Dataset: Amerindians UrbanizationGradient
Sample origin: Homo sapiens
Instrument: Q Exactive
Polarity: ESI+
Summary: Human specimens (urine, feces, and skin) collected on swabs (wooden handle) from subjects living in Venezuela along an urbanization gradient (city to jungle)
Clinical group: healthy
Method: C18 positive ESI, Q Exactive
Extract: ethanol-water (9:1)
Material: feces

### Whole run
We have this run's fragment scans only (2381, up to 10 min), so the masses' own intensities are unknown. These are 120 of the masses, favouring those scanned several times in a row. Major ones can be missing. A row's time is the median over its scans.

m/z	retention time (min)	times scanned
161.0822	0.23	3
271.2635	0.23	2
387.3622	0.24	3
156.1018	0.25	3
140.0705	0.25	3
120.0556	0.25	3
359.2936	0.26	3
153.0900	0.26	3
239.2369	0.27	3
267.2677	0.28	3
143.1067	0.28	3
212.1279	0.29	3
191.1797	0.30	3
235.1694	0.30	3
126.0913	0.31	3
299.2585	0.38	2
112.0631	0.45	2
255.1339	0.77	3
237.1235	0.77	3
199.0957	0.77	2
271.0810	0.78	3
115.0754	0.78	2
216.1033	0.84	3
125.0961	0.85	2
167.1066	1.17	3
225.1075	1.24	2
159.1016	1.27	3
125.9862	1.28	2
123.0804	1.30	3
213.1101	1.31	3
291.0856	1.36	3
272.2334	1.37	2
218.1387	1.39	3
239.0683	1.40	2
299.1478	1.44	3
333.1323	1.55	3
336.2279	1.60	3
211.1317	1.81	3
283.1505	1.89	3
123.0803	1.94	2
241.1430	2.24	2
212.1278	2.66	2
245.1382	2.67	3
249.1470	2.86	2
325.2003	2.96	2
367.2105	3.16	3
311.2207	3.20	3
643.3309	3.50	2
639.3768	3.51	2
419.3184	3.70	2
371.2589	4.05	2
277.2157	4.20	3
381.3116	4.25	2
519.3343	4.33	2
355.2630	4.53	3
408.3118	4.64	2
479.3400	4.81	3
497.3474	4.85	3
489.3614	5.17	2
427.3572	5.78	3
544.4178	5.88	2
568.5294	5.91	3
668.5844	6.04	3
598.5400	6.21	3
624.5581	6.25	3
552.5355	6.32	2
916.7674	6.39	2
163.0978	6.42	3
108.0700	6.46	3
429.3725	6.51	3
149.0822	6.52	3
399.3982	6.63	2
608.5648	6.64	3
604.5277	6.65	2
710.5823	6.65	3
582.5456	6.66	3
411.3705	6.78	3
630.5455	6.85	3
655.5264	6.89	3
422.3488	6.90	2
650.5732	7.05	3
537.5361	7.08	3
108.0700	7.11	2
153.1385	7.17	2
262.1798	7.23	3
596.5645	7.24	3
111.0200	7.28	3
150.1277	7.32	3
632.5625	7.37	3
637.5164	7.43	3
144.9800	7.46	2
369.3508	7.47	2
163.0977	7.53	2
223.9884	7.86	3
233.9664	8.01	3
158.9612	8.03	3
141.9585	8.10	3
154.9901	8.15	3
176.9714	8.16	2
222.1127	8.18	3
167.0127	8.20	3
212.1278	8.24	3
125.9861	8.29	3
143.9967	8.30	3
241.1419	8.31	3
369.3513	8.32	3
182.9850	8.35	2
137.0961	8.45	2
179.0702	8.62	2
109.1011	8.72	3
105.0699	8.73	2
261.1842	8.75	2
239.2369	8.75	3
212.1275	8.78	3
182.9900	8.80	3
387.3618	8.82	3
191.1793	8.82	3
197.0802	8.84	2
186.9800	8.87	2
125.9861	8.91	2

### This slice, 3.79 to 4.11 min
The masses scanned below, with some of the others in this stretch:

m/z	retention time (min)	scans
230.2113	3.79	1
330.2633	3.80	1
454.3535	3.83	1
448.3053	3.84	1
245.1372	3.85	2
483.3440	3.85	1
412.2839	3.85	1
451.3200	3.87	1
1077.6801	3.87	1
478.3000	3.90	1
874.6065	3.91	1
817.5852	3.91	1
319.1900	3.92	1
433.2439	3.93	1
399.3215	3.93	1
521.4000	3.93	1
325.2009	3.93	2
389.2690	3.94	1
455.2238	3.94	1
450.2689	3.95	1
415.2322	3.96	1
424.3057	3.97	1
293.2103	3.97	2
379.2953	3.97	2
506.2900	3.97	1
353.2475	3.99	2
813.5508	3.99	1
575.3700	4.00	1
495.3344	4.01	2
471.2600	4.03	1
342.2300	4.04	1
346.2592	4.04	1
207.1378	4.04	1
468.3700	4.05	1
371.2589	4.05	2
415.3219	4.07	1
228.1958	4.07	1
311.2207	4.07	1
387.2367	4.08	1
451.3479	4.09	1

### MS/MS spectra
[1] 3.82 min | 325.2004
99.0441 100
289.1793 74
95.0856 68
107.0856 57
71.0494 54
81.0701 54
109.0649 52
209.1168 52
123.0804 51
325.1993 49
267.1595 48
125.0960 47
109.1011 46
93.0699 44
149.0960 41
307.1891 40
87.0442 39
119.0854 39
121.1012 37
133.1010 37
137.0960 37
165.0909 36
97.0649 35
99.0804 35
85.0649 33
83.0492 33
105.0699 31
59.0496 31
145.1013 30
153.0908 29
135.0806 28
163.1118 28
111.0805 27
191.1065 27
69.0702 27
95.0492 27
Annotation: Ion formula C18H29O5+; adduct and structure open.
Peaks:
59.0496 C3H7O+
69.0702 C5H9+
71.0494 C4H7O+
81.0701 C6H9+
83.0492 C5H7O+
85.0649 C5H9O+
87.0442 C4H7O2+
93.0699 C7H9+
95.0492 C6H7O+
95.0856 C7H11+
97.0649 C6H9O+
99.0441 C5H7O2+
99.0804 C6H11O+
105.0699 C8H9+
107.0856 C8H11+
109.0649 C7H9O+
109.1011 C8H13+
111.0805 C7H11O+
119.0854 C9H11+
123.0804 C8H11O+
125.0960 C8H13O+
135.0806 C9H11O+
137.0960 C9H13O+
145.1013 C11H13+
149.0960 C10H13O+
153.0908 C9H13O2+
163.1118 C11H15O+
165.0909 C10H13O2+
191.1065 C12H15O2+
209.1168 C12H17O3+
267.1595 C15H23O4+ (loss of C3H6O)
289.1793 C18H25O3+ (loss of 2 H2O)
307.1891 C18H27O4+ (loss of H2O)
325.1993 C18H29O5+ (precursor)

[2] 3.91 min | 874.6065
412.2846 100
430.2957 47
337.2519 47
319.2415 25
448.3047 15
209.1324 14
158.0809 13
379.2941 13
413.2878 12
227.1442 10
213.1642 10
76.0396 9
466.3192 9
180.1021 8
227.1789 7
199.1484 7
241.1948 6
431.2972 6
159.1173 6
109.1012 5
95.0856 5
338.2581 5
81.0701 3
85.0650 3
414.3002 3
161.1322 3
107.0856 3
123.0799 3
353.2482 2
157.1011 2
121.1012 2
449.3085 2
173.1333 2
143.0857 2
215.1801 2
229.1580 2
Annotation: Low-mass fragments fit 159.1173 C12H15+, 109.1012 C8H13+, 76.0396 C2H6NO2+.

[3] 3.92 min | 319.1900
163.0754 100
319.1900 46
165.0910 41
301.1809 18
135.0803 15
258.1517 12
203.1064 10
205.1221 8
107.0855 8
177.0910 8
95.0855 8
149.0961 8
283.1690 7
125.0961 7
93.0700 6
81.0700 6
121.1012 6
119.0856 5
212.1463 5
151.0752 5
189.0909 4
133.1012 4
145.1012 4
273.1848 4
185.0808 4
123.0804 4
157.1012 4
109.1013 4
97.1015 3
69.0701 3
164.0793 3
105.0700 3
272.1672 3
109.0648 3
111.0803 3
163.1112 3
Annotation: Ion formula C19H27O4+; adduct and structure open.
Peaks:
81.0700 C6H9+
93.0700 C7H9+
95.0855 C7H11+
107.0855 C8H11+
119.0856 C9H11+
125.0961 C8H13O+
135.0803 C9H11O+
145.1012 C11H13+
149.0961 C10H13O+
151.0752 C9H11O2+
163.0754 C10H11O2+
165.0910 C10H13O2+
177.0910 C11H13O2+
189.0909 C12H13O2+
203.1064 C13H15O2+
205.1221 C13H17O2+
273.1848 C18H25O2+ (loss of CH2O2)
283.1690 C19H23O2+ (loss of 2 H2O)
301.1809 C19H25O3+ (loss of H2O)
319.1900 C19H27O4+ (precursor)

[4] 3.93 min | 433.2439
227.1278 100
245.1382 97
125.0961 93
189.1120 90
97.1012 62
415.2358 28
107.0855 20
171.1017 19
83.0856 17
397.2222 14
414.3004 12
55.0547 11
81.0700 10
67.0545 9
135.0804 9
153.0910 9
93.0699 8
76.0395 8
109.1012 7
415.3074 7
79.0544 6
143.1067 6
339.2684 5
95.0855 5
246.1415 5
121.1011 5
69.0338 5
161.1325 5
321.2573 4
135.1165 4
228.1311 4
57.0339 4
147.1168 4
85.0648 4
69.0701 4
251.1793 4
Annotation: Tentative composition C21H37O9+.
Peaks:
55.0547 C4H7+
57.0339 C3H5O+
67.0545 C5H7+
69.0338 C4H5O+
79.0544 C6H7+
81.0700 C6H9+
83.0856 C6H11+
85.0648 C5H9O+
93.0699 C7H9+
95.0855 C7H11+
97.1012 C7H13+
107.0855 C8H11+
109.1012 C8H13+
125.0961 C8H13O+
135.0804 C9H11O+
143.1067 C8H15O2+
147.1168 C11H15+
153.0910 C9H13O2+
161.1325 C12H17+
171.1017 C9H15O3+
189.1120 C9H17O4+
227.1278 C12H19O4+
245.1382 C12H21O5+
397.2222 C21H33O7+ (loss of 2 H2O)

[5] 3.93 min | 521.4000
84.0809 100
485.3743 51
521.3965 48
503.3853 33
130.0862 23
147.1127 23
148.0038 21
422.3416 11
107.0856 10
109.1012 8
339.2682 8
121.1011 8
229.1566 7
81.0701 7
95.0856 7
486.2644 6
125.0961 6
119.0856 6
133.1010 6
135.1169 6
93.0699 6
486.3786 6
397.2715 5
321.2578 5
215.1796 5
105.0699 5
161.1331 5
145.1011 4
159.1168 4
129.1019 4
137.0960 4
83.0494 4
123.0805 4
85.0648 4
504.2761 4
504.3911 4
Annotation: Low-mass fragments fit 147.1127 C6H15N2O2+, 119.0856 C9H11+, 109.1012 C8H13+, 107.0856 C8H11+, 95.0856 C7H11+, 93.0699 C7H9+, 84.0809 C5H10N+, 81.0701 C6H9+.

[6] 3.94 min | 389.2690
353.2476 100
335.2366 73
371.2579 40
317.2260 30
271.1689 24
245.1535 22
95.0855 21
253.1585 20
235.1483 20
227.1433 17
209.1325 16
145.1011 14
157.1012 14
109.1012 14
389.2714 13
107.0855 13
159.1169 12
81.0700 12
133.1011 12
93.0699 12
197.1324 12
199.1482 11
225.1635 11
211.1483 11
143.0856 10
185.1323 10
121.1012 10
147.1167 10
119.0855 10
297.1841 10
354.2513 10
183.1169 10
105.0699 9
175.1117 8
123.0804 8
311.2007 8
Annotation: Ion formula C24H37O4+; adduct and structure open. Likely class: Steroids and steroid derivatives.
Peaks:
81.0700 C6H9+
93.0699 C7H9+
95.0855 C7H11+
105.0699 C8H9+
107.0855 C8H11+
109.1012 C8H13+
119.0855 C9H11+
123.0804 C8H11O+
143.0856 C11H11+
145.1011 C11H13+
147.1167 C11H15+
157.1012 C12H13+
159.1169 C12H15+
175.1117 C12H15O+
183.1169 C14H15+
185.1323 C14H17+
197.1324 C15H17+
199.1482 C15H19+
209.1325 C16H17+
211.1483 C16H19+
225.1635 C17H21+
227.1433 C16H19O+
245.1535 C16H21O2+
271.1689 C18H23O2+
311.2007 C21H27O2+
317.2260 C24H29+
335.2366 C24H31O+ (loss of 3 H2O)
353.2476 C24H33O2+ (loss of 2 H2O)
371.2579 C24H35O3+ (loss of H2O)
389.2714 C24H37O4+ (precursor)

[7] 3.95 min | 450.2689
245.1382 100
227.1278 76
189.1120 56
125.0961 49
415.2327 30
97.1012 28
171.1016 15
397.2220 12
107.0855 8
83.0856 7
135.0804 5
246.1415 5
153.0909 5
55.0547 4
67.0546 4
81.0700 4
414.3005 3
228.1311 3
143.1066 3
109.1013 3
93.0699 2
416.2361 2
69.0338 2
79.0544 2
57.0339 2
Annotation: Tentative composition C21H40NO9+.
Peaks:
55.0547 C4H7+
83.0856 C6H11+
97.1012 C7H13+
107.0855 C8H11+
125.0961 C8H13O+
135.0804 C9H11O+
153.0909 C9H13O2+
171.1016 C9H15O3+
189.1120 C9H17O4+
227.1278 C12H19O4+
245.1382 C12H21O5+
397.2220 C21H33O7+ (loss of 2 H2O + NH3)
415.2327 C21H35O8+ (loss of H2O + NH3)

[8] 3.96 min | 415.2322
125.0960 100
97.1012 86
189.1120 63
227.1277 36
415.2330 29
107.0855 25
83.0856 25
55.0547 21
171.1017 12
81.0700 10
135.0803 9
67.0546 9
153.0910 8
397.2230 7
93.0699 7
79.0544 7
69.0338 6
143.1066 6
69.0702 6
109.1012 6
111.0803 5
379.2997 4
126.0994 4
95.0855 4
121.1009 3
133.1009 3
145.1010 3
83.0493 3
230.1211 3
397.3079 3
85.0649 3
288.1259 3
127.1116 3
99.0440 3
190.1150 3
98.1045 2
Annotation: Ion formula C21H35O8+; adduct and structure open.
Peaks:
55.0547 C4H7+
67.0546 C5H7+
69.0338 C4H5O+
69.0702 C5H9+
79.0544 C6H7+
81.0700 C6H9+
83.0856 C6H11+
93.0699 C7H9+
97.1012 C7H13+
107.0855 C8H11+
109.1012 C8H13+
111.0803 C7H11O+
125.0960 C8H13O+
135.0803 C9H11O+
143.1066 C8H15O2+
153.0910 C9H13O2+
171.1017 C9H15O3+
189.1120 C9H17O4+
227.1277 C12H19O4+
397.2230 C21H33O7+ (loss of H2O)
415.2330 C21H35O8+ (precursor)

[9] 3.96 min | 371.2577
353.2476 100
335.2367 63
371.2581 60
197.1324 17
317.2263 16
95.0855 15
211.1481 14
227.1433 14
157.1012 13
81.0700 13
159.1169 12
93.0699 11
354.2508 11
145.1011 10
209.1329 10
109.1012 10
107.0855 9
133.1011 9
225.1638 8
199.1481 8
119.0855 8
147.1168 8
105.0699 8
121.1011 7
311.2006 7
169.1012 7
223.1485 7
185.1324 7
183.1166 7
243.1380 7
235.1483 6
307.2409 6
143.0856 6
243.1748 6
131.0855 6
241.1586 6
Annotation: Ion formula C24H35O3+; adduct and structure open.
Peaks:
81.0700 C6H9+
93.0699 C7H9+
95.0855 C7H11+
105.0699 C8H9+
107.0855 C8H11+
109.1012 C8H13+
119.0855 C9H11+
131.0855 C10H11+
143.0856 C11H11+
145.1011 C11H13+
147.1168 C11H15+
157.1012 C12H13+
159.1169 C12H15+
169.1012 C13H13+
183.1166 C14H15+
185.1324 C14H17+
197.1324 C15H17+
199.1481 C15H19+
209.1329 C16H17+
211.1481 C16H19+
223.1485 C17H19+
225.1638 C17H21+
227.1433 C16H19O+
241.1586 C17H21O+
243.1380 C16H19O2+
243.1748 C17H23O+
307.2409 C23H31+ (loss of CH2O2 + H2O)
311.2006 C21H27O2+ (loss of C3H8O)
317.2263 C24H29+ (loss of 3 H2O)
335.2367 C24H31O+ (loss of 2 H2O)
353.2476 C24H33O2+ (loss of H2O)
371.2581 C24H35O3+ (precursor)

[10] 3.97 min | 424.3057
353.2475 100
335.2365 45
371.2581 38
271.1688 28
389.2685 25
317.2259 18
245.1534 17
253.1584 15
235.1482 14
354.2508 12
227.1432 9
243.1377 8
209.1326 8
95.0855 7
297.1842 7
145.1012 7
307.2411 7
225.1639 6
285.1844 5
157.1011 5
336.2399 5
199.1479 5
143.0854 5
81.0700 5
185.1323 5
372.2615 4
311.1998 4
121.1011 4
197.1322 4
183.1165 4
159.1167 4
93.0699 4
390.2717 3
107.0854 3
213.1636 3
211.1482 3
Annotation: [M+NH4]+ of C24H38O5; best candidate, uncertain: 7-Ketodeoxycholic acid, CC(CCC(=O)O)C1CCC2C3C(=O)CC4CC(O)CCC4(C)C3CC(O)C12C.
Structure candidates for C24H38O5 [M+NH4]+, most likely first:
7-Ketodeoxycholic acid, CC(CCC(=O)O)C1CCC2C3C(=O)CC4CC(O)CCC4(C)C3CC(O)C12C 0.67
not listed 0.33
Peaks:
81.0700 C6H9+
95.0855 C7H11+
143.0854 C11H11+
145.1012 C11H13+
157.1011 C12H13+
185.1323 C14H17+
197.1322 C15H17+
199.1479 C15H19+
209.1326 C16H17+
225.1639 C17H21+
227.1432 C16H19O+
307.2411 C23H31+
311.1998 C21H27O2+
335.2365 C24H31O+
353.2475 C24H33O2+
371.2581 C24H35O3+ (loss of 2 H2O + NH3)
389.2685 C24H37O4+ (loss of H2O + NH3)

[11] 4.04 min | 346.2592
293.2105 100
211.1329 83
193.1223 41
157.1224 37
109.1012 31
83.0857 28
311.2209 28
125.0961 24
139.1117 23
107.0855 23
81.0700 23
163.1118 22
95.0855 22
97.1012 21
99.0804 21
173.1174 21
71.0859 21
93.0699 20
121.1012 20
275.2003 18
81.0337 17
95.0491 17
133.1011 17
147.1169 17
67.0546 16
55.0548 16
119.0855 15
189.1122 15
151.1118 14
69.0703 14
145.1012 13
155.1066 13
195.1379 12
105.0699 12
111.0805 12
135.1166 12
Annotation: Likely formula C18H32O5 ([M+NH4]+, ion C18H36NO5+).
Peaks:
55.0548 C4H7+
67.0546 C5H7+
69.0703 C5H9+
71.0859 C5H11+
81.0337 C5H5O+
81.0700 C6H9+
83.0857 C6H11+
93.0699 C7H9+
95.0491 C6H7O+
95.0855 C7H11+
97.1012 C7H13+
99.0804 C6H11O+
105.0699 C8H9+
107.0855 C8H11+
109.1012 C8H13+
111.0805 C7H11O+
119.0855 C9H11+
125.0961 C8H13O+
139.1117 C9H15O+
145.1012 C11H13+
147.1169 C11H15+
151.1118 C10H15O+
155.1066 C9H15O2+
157.1224 C9H17O2+
163.1118 C11H15O+
173.1174 C9H17O3+
189.1122 C9H17O4+
275.2003 C18H27O2+
293.2105 C18H29O3+ (loss of 2 H2O + NH3)
311.2209 C18H31O4+ (loss of H2O + NH3)

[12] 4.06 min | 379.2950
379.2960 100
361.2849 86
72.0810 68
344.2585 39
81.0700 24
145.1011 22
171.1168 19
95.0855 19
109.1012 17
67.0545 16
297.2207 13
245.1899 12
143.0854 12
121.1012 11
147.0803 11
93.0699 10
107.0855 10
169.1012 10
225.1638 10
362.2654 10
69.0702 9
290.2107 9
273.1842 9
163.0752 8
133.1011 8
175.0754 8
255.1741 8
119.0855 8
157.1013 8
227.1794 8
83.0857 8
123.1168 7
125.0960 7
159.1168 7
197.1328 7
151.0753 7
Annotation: Tentative composition C22H39N2O3+.
Peaks:
67.0545 C5H7+
69.0702 C5H9+
72.0810 C4H10N+
81.0700 C6H9+
83.0857 C6H11+
93.0699 C7H9+
95.0855 C7H11+
107.0855 C8H11+
109.1012 C8H13+
119.0855 C9H11+
123.1168 C9H15+
125.0960 C8H13O+
143.0854 C11H11+
145.1011 C11H13+
147.0803 C10H11O+
151.0753 C9H11O2+
157.1013 C12H13+
159.1168 C12H15+
163.0752 C10H11O2+
169.1012 C13H13+
171.1168 C13H15+
175.0754 C11H11O2+
197.1328 C15H17+
245.1899 C17H25O+
290.2107 C18H28NO2+ (loss of C4H11NO)
297.2207 C21H29O+
344.2585 C22H34NO2+ (loss of H2O + NH3)
361.2849 C22H37N2O2+ (loss of H2O)
379.2960 C22H39N2O3+ (precursor)

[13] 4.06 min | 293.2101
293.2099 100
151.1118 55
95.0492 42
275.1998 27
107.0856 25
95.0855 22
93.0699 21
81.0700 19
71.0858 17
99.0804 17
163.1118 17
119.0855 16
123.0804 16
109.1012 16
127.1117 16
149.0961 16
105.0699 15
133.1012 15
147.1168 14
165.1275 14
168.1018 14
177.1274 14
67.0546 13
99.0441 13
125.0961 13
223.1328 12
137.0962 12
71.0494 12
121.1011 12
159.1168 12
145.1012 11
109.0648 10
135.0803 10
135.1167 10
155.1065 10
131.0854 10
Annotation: Ion formula C18H29O3+; adduct and structure open.
Peaks:
67.0546 C5H7+
71.0494 C4H7O+
71.0858 C5H11+
81.0700 C6H9+
93.0699 C7H9+
95.0492 C6H7O+
95.0855 C7H11+
99.0441 C5H7O2+
99.0804 C6H11O+
105.0699 C8H9+
107.0856 C8H11+
109.0648 C7H9O+
109.1012 C8H13+
119.0855 C9H11+
123.0804 C8H11O+
125.0961 C8H13O+
127.1117 C8H15O+
131.0854 C10H11+
135.0803 C9H11O+
137.0962 C9H13O+
145.1012 C11H13+
147.1168 C11H15+
149.0961 C10H13O+
151.1118 C10H15O+
155.1065 C9H15O2+
159.1168 C12H15+
163.1118 C11H15O+
165.1275 C11H17O+
177.1274 C12H17O+
223.1328 C13H19O3+ (loss of C5H10)
275.1998 C18H27O2+ (loss of H2O)
293.2099 C18H29O3+ (precursor)

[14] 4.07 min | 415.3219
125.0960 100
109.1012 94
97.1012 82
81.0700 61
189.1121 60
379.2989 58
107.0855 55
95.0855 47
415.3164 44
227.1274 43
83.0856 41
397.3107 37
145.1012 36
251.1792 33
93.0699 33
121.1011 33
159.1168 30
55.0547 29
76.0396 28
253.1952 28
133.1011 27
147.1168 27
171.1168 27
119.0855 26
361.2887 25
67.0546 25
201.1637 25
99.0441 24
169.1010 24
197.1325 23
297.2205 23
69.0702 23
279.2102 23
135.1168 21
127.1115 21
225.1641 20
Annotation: Ion formula C27H43O3+; adduct and structure open.
Peaks:
55.0547 C4H7+
67.0546 C5H7+
69.0702 C5H9+
81.0700 C6H9+
83.0856 C6H11+
93.0699 C7H9+
95.0855 C7H11+
97.1012 C7H13+
99.0441 C5H7O2+
107.0855 C8H11+
109.1012 C8H13+
119.0855 C9H11+
125.0960 C8H13O+
127.1115 C8H15O+
145.1012 C11H13+
147.1168 C11H15+
159.1168 C12H15+
169.1010 C13H13+
171.1168 C13H15+
197.1325 C15H17+
201.1637 C15H21+
225.1641 C17H21+
253.1952 C19H25+
297.2205 C21H29O+
361.2887 C27H37+ (loss of 3 H2O)
379.2989 C27H39O+ (loss of 2 H2O)
397.3107 C27H41O2+ (loss of H2O)
415.3164 C27H43O3+ (precursor)

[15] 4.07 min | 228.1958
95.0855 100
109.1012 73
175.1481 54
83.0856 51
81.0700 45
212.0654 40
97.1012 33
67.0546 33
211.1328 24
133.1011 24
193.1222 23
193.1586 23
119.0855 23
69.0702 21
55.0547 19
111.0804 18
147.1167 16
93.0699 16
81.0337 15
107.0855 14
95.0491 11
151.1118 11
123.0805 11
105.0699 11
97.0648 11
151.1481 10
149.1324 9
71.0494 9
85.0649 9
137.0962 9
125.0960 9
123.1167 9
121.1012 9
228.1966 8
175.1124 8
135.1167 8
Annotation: Ion formula C13H26NO2+; adduct and structure open.
Peaks:
55.0547 C4H7+
67.0546 C5H7+
69.0702 C5H9+
71.0494 C4H7O+
81.0337 C5H5O+
81.0700 C6H9+
83.0856 C6H11+
85.0649 C5H9O+
93.0699 C7H9+
95.0491 C6H7O+
95.0855 C7H11+
97.0648 C6H9O+
97.1012 C7H13+
105.0699 C8H9+
107.0855 C8H11+
109.1012 C8H13+
111.0804 C7H11O+
119.0855 C9H11+
123.0805 C8H11O+
123.1167 C9H15+
125.0960 C8H13O+
147.1167 C11H15+
149.1324 C11H17+
151.1118 C10H15O+
151.1481 C11H19+ (loss of C2H7NO2)
175.1481 C13H19+ (loss of 2 H2O + NH3)
193.1586 C13H21O+ (loss of H2O + NH3)
228.1966 C13H26NO2+ (precursor)

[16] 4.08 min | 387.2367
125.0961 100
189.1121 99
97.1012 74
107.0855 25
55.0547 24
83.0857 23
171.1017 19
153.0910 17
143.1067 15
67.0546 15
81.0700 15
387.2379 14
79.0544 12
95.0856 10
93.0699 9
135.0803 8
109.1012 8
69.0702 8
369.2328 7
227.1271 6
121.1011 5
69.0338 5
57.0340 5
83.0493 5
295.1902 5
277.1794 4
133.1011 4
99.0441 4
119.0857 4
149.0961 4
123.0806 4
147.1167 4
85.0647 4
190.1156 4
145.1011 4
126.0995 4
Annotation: Ion formula C20H35O7+; adduct and structure open.
Peaks:
55.0547 C4H7+
57.0340 C3H5O+
67.0546 C5H7+
69.0338 C4H5O+
69.0702 C5H9+
79.0544 C6H7+
81.0700 C6H9+
83.0493 C5H7O+
83.0857 C6H11+
93.0699 C7H9+
95.0856 C7H11+
97.1012 C7H13+
99.0441 C5H7O2+
107.0855 C8H11+
109.1012 C8H13+
119.0857 C9H11+
125.0961 C8H13O+
135.0803 C9H11O+
143.1067 C8H15O2+
149.0961 C10H13O+
153.0910 C9H13O2+
171.1017 C9H15O3+
189.1121 C9H17O4+
227.1271 C12H19O4+
277.1794 C17H25O3+
295.1902 C17H27O4+ (loss of C3H8O3)
387.2379 C20H35O7+ (precursor)

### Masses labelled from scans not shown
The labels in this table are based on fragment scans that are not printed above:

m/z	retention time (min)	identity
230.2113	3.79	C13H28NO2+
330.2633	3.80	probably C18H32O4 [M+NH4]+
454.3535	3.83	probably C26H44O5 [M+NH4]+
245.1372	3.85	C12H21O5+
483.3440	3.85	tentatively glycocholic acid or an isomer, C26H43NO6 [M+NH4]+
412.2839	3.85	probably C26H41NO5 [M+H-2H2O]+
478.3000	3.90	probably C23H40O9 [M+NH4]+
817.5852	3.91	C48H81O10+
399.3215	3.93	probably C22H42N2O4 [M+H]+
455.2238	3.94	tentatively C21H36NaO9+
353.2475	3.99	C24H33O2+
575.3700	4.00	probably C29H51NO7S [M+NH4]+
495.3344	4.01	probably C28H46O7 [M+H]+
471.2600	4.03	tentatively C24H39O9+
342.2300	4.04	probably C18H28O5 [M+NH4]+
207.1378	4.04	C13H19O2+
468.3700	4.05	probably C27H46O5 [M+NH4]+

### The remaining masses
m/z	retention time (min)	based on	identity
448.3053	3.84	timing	probably [M+H-H2O]+ of the molecule that gives 483.3440 (tentatively glycocholic acid or an isomer)
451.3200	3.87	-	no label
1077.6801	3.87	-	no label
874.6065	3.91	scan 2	no label
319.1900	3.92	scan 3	C19H27O4+
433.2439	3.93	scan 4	tentatively C21H37O9+
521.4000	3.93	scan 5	no label
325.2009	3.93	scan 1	C18H29O5+
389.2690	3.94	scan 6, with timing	probably [M+H-H2O]+ of the molecule that gives 424.3057 (tentatively 7-Ketodeoxycholic acid)
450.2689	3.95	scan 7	tentatively C21H40NO9+
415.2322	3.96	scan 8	C21H35O8+
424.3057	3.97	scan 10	tentatively 7-Ketodeoxycholic acid, C24H38O5 [M+NH4]+
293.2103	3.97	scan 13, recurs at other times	C18H29O3+ (perhaps background, or a peak's tail)
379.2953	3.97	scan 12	tentatively C22H39N2O3+
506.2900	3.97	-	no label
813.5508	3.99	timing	probably [2M+H]+ of the molecule that gives 424.3057 (tentatively 7-Ketodeoxycholic acid)
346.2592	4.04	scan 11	probably C18H32O5 [M+NH4]+
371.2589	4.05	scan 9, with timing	probably [M+H-2H2O]+ of the molecule that gives 424.3057 (tentatively 7-Ketodeoxycholic acid)
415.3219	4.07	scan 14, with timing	probably [M+H-2H2O]+ of the molecule that gives 468.3700 (C27H46O5)
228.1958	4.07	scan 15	C13H26NO2+
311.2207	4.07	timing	probably [M+H-H2O]+ of the molecule that gives 346.2592 (C18H32O5)
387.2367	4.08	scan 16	C20H35O7+
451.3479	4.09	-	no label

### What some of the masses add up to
- At 3.85 min, 2 masses probably come from one molecule, tentatively glycocholic acid or an isomer (C26H43NO6): 483.3440 [M+NH4]+ and 448.3053 [M+H-H2O]+.
- At 3.97 min, 4 masses probably come from one molecule, tentatively 7-Ketodeoxycholic acid (C24H38O5): 424.3057 [M+NH4]+, 389.2690 [M+H-H2O]+, 371.2589 [M+H-2H2O]+ and 813.5508 [2M+H]+.
- At 4.04 min, 2 masses probably come from one molecule, C18H32O5: 346.2592 [M+NH4]+ and 311.2207 [M+H-H2O]+.
- At 4.05 min, 2 masses probably come from one molecule, C27H46O5: 468.3700 [M+NH4]+ and 415.3219 [M+H-2H2O]+.